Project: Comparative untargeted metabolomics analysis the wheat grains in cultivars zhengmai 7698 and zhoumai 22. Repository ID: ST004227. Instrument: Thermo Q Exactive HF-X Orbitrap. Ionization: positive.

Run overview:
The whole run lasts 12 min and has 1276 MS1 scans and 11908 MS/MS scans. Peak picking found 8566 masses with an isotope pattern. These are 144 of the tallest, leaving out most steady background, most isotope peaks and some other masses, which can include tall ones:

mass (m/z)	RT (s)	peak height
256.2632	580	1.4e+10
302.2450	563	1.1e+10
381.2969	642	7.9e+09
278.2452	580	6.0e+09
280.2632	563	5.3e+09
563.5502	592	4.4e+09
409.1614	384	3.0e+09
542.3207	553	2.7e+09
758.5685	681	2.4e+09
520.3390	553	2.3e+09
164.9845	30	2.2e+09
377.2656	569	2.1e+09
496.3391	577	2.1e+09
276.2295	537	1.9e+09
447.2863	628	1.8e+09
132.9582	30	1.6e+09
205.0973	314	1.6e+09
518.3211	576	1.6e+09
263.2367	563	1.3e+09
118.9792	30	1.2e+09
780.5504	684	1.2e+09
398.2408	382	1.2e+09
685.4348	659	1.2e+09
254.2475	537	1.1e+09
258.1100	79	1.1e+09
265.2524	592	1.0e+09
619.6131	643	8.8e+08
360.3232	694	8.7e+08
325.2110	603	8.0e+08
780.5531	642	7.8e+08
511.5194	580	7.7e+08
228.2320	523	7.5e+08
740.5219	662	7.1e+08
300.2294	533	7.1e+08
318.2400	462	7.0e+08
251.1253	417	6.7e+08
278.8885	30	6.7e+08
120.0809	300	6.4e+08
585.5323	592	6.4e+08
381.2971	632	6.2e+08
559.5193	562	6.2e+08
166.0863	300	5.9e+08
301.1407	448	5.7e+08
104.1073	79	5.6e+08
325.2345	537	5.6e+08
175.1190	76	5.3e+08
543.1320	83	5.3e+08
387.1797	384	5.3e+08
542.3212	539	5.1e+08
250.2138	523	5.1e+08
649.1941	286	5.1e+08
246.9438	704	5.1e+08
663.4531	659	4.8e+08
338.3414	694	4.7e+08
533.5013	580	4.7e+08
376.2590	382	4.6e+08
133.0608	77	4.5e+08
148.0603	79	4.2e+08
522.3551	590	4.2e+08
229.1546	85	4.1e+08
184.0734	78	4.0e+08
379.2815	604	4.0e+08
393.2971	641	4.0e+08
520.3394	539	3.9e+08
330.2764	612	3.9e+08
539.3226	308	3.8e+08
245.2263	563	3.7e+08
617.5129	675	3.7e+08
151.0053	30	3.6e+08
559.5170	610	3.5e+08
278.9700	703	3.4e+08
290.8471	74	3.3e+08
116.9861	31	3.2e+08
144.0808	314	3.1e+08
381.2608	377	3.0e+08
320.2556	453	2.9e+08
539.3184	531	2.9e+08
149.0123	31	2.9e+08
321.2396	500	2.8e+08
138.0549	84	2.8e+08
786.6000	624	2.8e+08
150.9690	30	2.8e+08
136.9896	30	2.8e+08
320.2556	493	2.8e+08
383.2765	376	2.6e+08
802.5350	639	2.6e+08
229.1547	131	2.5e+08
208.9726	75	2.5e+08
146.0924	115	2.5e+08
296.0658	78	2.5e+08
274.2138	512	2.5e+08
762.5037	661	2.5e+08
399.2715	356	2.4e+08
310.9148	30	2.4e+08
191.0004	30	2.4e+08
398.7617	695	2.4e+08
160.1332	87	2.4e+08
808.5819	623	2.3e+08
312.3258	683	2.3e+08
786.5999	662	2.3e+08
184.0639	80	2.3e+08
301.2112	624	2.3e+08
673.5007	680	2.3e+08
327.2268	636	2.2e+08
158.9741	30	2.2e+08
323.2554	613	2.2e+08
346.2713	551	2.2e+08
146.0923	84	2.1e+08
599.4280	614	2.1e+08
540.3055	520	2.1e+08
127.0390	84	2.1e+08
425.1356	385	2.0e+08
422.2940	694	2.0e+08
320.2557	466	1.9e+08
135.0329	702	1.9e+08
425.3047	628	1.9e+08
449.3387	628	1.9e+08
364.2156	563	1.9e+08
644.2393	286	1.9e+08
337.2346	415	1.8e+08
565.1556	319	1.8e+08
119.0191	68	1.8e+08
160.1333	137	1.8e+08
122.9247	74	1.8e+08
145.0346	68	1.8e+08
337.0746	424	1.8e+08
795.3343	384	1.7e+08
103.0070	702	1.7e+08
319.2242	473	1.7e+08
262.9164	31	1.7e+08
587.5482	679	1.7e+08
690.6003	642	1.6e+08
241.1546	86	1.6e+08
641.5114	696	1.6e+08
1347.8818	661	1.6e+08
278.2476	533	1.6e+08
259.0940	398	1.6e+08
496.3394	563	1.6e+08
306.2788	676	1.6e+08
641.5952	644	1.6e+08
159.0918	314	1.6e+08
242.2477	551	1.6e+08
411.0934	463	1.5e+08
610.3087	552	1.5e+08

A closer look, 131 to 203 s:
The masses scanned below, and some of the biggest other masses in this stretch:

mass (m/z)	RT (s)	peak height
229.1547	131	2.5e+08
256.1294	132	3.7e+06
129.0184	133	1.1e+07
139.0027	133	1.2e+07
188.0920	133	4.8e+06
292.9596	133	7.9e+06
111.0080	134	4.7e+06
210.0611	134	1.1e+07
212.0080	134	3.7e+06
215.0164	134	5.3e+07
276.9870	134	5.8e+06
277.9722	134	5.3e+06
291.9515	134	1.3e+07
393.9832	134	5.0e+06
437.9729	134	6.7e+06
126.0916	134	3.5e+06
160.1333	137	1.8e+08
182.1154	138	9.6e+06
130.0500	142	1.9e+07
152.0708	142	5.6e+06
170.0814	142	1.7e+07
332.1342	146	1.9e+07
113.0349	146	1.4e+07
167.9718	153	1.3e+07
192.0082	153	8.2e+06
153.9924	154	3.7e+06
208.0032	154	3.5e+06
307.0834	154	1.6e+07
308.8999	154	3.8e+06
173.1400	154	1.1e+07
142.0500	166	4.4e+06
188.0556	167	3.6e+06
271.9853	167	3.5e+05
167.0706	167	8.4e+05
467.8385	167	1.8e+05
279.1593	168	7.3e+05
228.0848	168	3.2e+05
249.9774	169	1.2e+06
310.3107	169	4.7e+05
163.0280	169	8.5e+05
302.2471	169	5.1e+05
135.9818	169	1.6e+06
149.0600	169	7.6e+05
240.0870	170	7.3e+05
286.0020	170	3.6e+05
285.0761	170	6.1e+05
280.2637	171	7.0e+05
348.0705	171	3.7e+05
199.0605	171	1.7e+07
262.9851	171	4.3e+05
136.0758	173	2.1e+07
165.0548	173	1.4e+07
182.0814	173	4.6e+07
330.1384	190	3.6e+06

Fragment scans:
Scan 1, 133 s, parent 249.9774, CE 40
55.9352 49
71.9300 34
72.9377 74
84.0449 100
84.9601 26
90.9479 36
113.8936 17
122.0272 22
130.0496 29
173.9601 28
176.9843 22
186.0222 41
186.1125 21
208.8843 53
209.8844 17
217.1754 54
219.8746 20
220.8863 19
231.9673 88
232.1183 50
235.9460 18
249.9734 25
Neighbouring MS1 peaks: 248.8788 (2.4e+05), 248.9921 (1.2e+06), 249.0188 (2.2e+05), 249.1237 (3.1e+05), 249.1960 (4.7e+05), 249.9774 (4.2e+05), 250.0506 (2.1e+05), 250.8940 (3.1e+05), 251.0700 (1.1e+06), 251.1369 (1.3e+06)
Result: Likely inorganic or metal-containing ion. The spectrum may be mixed.

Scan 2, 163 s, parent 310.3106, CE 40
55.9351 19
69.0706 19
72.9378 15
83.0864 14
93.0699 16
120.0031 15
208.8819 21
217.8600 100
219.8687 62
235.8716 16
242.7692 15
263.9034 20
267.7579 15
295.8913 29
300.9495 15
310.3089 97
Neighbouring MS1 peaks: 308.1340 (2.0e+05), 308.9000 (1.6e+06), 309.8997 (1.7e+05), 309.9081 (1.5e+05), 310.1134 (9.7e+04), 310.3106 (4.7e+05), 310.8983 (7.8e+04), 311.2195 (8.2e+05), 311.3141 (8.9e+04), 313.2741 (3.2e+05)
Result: Small ions: 93.0699 C7H9+, 83.0864 C6H11+, 69.0706 C5H9+. The spectrum may be mixed.

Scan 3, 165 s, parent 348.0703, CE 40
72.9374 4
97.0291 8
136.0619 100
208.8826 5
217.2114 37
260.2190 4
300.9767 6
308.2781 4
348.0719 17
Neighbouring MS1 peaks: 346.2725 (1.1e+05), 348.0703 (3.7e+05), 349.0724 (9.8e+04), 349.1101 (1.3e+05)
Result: Tentatively adenosine 5'-monophosphate, Nc1ncnc2c1ncn2C1OC(COP(=O)(O)O)C(O)C1O (C10H14N5O7P, [M+H]+).
Fragment ions:
  348.0719: C10H15N5O7P+ precursor
  136.0619: C5H6N5+
  97.0291: C5H5O2+
Candidates for C10H14N5O7P [M+H]+, with the chance of each:
  adenosine 5'-monophosphate, Nc1ncnc2c1ncn2C1OC(COP(=O)(O)O)C(O)C1O: 0.61
  2'-Adenylic acid, Nc1ncnc2c1ncn2C1OC(CO)C(O)C1OP(=O)(O)O: 0.06
  none of these: 0.33

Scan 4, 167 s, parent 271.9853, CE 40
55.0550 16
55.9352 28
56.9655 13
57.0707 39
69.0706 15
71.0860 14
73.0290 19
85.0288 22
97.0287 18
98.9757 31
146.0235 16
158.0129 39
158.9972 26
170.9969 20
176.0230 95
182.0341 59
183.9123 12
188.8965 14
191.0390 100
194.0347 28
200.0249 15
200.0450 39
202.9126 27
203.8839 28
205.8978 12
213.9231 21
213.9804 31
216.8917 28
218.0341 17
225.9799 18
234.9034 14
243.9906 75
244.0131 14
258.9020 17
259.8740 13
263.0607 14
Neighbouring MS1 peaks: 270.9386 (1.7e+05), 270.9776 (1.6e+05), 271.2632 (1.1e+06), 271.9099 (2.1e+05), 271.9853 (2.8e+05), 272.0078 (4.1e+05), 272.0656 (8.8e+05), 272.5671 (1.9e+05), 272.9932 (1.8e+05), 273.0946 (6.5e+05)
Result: Mass differences fit CO to 243.9906. Small ions: 97.0287 C5H5O2+, 71.0860 C5H11+, 69.0706 C5H9+, 57.0707 C4H9+, 55.0550 C4H7+. The spectrum may be mixed.

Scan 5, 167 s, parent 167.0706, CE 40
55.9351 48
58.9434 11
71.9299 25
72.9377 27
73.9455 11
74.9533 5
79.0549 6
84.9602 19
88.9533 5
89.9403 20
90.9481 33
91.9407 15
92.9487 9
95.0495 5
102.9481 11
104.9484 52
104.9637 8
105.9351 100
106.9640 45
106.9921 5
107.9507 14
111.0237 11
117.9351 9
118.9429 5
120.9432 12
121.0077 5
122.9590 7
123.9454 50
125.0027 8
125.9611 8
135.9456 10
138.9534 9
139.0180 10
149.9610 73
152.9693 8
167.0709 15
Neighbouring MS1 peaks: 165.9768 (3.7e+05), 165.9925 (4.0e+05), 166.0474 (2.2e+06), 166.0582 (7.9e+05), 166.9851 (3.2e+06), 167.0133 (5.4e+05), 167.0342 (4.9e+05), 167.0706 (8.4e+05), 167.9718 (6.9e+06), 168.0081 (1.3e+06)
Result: Tentative composition C9H11O3+. Possibly formed in the source. Some main peaks are unassigned, so the spectrum may be mixed. The spectrum may be mixed.

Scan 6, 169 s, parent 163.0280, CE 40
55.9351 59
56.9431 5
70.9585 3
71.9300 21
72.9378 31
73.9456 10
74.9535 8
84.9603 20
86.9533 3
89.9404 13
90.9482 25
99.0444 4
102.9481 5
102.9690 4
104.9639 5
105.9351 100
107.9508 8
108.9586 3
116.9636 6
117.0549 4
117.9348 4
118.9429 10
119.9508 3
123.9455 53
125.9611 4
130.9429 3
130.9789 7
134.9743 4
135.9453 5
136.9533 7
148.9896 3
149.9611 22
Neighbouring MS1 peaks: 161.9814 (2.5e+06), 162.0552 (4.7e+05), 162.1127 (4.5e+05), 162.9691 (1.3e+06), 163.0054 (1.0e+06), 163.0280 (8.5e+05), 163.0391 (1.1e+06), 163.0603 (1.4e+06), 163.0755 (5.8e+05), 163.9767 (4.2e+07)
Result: Likely inorganic or metal-containing ion. The spectrum may be mixed.

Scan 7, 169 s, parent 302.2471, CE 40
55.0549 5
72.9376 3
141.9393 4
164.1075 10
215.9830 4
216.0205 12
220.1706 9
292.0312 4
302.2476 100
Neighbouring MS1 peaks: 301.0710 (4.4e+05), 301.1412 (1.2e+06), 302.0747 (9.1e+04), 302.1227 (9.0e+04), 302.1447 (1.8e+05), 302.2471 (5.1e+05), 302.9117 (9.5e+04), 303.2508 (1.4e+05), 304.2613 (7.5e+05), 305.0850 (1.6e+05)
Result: Tentative composition C20H32NO+. A better scan would help confirm this.

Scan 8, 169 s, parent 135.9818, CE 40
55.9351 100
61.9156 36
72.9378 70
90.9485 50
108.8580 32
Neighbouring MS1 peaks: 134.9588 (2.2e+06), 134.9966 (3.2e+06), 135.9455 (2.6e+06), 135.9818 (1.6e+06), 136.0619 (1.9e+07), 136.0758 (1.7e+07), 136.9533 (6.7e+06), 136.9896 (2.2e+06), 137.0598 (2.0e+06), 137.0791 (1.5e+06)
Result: Likely inorganic or metal-containing ion. The spectrum may be mixed.

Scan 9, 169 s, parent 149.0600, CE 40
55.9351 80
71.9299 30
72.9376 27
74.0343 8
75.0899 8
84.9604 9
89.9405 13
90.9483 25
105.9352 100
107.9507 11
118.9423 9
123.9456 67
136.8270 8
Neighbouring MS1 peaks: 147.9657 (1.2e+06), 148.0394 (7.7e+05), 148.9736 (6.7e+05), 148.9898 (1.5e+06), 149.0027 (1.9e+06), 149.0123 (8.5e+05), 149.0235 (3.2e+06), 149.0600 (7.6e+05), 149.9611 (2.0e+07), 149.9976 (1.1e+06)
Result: Likely inorganic or metal-containing ion. The spectrum may be mixed.

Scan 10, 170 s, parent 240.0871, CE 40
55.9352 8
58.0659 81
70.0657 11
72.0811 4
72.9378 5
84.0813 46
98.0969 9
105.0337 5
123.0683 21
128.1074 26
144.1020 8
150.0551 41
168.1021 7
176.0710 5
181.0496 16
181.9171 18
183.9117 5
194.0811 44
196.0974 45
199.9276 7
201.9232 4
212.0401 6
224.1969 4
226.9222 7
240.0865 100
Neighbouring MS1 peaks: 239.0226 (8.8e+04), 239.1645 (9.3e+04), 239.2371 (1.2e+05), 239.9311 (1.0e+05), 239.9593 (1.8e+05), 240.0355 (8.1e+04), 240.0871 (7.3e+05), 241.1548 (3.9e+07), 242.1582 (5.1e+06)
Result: Tentative composition C11H14NO5+.
Fragment ions:
  240.0865: C11H14NO5+ precursor
  196.0974: C10H14NO3+ (CO2 lost)
  194.0811: C10H12NO3+ (CH2O2 lost)
  181.0496: C9H9O4+ (C2H5NO lost)
  176.0710: C10H10NO2+ (CH2O2 + H2O lost)
  168.1021: C9H14NO2+ (C2O3 lost)
  150.0551: C8H8NO2+ (C3H6O3 lost)
  123.0683: C7H9NO+•
  105.0337: C7H5O+
  84.0813: C5H10N+
  72.0811: C4H10N+
  70.0657: C4H8N+
  58.0659: C3H8N+

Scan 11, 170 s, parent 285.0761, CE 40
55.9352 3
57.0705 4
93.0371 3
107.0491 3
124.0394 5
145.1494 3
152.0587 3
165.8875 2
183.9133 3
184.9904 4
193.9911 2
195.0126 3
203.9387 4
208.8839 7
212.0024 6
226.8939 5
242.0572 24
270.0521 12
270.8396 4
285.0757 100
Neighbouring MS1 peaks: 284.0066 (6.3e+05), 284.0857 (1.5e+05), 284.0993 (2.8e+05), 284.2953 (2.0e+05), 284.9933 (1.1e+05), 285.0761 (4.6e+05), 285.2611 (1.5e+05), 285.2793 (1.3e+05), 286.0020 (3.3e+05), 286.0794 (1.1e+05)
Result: [M+H]+ of C16H12O5; a weak lead is Acacetin, COc1ccc(-c2cc(=O)c3c(O)cc(O)cc3o2)cc1 or something close to it. The spectrum may be mixed.

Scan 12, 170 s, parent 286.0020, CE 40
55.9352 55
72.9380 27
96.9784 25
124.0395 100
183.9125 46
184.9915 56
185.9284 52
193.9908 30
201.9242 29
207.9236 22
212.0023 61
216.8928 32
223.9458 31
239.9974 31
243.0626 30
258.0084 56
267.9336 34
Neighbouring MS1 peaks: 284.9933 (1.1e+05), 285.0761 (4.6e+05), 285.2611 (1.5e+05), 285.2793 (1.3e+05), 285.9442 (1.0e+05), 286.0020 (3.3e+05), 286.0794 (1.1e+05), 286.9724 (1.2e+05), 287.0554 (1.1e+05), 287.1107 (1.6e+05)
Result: Mass differences fit CO to 258.0084, CH2O2 to 239.9974, C2H2O3 to 212.0023. Formula candidates: C10H8NO7S+ 0.25. The spectrum may be mixed.

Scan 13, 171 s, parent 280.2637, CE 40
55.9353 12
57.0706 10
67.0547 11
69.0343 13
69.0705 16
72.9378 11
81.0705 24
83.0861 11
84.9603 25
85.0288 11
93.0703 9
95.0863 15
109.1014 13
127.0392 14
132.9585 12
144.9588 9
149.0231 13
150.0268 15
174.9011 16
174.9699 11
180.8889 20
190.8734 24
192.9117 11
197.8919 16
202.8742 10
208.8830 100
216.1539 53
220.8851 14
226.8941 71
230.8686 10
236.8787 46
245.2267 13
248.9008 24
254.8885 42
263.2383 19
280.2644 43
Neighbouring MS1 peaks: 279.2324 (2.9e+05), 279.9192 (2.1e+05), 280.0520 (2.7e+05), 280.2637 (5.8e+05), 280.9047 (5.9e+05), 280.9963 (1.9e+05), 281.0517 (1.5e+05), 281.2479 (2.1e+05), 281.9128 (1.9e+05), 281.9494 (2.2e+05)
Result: Tentative composition C18H34NO+. The call may need more than this one scan. Some main peaks are unassigned, so the spectrum may be mixed. The spectrum may be mixed.

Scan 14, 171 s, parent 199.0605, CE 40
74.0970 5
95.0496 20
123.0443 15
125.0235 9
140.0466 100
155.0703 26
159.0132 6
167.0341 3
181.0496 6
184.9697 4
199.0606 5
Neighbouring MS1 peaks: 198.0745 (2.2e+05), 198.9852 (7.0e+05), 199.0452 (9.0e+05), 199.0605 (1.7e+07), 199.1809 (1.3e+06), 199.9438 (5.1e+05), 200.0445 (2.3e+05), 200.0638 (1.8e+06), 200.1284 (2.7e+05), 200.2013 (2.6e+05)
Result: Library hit: Syringic acid; C9H10O5; [M+H]+; COc1cc(C(=O)O)cc(OC)c1O. Belongs to Benzenoids > Benzene and substituted derivatives.
Fragment ions:
  199.0606: C9H11O5+ precursor
  181.0496: C9H9O4+ (H2O lost)
  167.0341: C8H7O4+ (CH4O lost)
  155.0703: C8H11O3+ (CO2 lost)
  140.0466: C7H8O3+•
  125.0235: C6H5O3+ (C3H6O2 lost)
  123.0443: C7H7O2+ (C2H4O3 lost)
  95.0496: C6H7O+

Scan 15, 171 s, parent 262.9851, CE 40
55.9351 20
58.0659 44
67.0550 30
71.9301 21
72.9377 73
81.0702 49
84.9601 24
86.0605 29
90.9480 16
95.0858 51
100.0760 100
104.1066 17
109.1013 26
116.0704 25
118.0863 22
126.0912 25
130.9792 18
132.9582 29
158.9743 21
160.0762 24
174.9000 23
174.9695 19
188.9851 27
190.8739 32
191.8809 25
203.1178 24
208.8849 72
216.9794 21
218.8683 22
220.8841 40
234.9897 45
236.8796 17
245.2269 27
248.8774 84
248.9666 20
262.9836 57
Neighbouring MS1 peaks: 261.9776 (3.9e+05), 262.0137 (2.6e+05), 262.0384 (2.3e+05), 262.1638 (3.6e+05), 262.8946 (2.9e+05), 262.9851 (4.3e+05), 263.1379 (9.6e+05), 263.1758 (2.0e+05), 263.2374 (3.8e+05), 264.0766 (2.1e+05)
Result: Mass differences fit CO to 234.9897. Small ions: 58.0659 C3H8N+. The spectrum may be mixed.

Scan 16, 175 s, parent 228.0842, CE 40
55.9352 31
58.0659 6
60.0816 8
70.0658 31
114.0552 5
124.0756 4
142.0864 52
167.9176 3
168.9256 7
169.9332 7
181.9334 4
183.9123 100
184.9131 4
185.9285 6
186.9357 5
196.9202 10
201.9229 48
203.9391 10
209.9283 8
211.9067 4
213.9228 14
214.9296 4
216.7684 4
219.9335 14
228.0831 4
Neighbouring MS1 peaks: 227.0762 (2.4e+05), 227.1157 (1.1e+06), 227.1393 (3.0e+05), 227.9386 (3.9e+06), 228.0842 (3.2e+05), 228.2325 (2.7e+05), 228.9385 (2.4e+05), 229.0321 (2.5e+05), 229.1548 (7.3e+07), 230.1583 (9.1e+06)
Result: Small ions: 114.0552 C5H8NO2+, 70.0658 C4H8N+, 60.0816 C3H10N+, 58.0659 C3H8N+. Commonly read as 70.0658 (proline immonium), though other structures fit. The spectrum may be mixed.

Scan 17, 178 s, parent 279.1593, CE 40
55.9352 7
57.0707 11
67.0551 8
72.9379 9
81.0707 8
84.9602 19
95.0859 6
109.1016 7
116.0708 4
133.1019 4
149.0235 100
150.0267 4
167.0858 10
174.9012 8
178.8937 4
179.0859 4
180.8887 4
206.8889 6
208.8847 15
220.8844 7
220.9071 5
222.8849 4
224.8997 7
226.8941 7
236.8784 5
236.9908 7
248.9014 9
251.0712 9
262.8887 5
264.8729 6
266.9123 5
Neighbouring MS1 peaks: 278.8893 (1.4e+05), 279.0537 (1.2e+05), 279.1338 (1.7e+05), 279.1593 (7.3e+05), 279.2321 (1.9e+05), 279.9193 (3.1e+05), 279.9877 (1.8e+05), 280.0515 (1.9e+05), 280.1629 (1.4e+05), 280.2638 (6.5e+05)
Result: Composition C16H23O4+; not identified further. Likely class: Benzene and substituted derivatives.
Fragment ions:
  179.0859: C14H11+
  167.0858: C13H11+
  149.0235: C8H5O3+
  109.1016: C8H13+
  95.0859: C7H11+
  81.0707: C6H9+
  67.0551: C5H7+
  57.0707: C4H9+
Candidates for C16H22O4 [M+H]+, with the chance of each:
  Dibutyl phthalate, CCCCOC(=O)c1ccccc1C(=O)OCCCC: 0.35
  Diisobutyl phthalate, CC(C)COC(=O)c1ccccc1C(=O)OCC(C)C: 0.05
  none of these: 0.60

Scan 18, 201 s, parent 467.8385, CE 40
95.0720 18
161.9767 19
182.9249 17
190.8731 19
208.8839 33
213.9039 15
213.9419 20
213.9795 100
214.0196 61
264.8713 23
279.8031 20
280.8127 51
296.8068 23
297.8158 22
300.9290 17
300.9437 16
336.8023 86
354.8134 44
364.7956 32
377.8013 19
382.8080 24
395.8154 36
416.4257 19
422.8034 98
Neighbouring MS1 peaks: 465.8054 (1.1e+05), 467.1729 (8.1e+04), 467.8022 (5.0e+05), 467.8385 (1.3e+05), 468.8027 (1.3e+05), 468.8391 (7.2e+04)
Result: Likely inorganic or metal-containing ion. The spectrum may be mixed.

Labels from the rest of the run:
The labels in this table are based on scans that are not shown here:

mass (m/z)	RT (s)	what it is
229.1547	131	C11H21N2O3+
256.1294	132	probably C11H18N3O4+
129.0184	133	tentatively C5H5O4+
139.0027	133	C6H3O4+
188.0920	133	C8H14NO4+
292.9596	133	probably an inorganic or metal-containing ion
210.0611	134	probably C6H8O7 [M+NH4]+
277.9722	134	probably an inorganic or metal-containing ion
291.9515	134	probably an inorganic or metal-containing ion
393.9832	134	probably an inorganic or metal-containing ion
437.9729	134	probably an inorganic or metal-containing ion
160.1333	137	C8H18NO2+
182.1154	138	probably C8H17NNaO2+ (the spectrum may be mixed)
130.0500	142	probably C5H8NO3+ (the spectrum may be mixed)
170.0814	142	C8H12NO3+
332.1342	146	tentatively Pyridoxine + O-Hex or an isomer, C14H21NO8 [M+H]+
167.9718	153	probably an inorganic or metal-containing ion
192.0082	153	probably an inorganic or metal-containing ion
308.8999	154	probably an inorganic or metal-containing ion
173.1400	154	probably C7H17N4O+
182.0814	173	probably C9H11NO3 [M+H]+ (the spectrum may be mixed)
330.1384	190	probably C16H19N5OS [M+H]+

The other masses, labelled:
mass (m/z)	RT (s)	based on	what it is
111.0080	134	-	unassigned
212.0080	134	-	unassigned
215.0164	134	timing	probably [M+Na]+ of the molecule that gives 210.0611 (C6H8O7)
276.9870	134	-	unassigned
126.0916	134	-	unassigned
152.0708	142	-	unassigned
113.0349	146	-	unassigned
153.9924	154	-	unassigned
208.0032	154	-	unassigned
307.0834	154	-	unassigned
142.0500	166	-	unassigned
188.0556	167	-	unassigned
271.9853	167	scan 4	unassigned
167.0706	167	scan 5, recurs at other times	tentatively C9H11O3+ (the spectrum may be mixed) (perhaps background, or a peak's tail)
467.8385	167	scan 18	probably an inorganic or metal-containing ion
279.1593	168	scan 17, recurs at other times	C16H23O4+ (perhaps background, or a peak's tail)
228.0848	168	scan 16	unassigned
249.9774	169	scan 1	probably an inorganic or metal-containing ion
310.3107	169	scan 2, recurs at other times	unassigned (perhaps background, or a peak's tail)
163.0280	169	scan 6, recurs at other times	probably an inorganic or metal-containing ion (perhaps background, or a peak's tail)
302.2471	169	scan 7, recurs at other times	tentatively C20H32NO+ (perhaps background, or a peak's tail)
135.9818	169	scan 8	probably an inorganic or metal-containing ion
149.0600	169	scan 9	probably an inorganic or metal-containing ion
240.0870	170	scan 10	tentatively C11H14NO5+
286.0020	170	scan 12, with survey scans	probably an isotope peak of 284.0067
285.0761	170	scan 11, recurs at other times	tentatively Acacetin or an isomer, C16H12O5 [M+H]+ (the spectrum may be mixed) (perhaps background, or a peak's tail)
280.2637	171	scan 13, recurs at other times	tentatively C18H34NO+ (the spectrum may be mixed) (perhaps background, or a peak's tail)
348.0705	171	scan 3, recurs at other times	tentatively adenosine 5'-monophosphate, C10H14N5O7P [M+H]+ (perhaps background, or a peak's tail)
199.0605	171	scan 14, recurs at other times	putatively Syringic acid, C9H10O5 [M+H]+ (perhaps background, or a peak's tail)
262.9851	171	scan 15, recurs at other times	unassigned (perhaps background, or a peak's tail)
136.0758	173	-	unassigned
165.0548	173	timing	probably [M+H-NH3]+ of the molecule that gives 182.0814 (C9H11NO3)

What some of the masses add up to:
- At 134 s, 2 masses probably come from one molecule, C6H8O7: 210.0611 [M+NH4]+ and 215.0164 [M+Na]+.
- At 173 s, 2 masses probably come from one molecule, C9H11NO3: 182.0814 [M+H]+ and 165.0548 [M+H-NH3]+.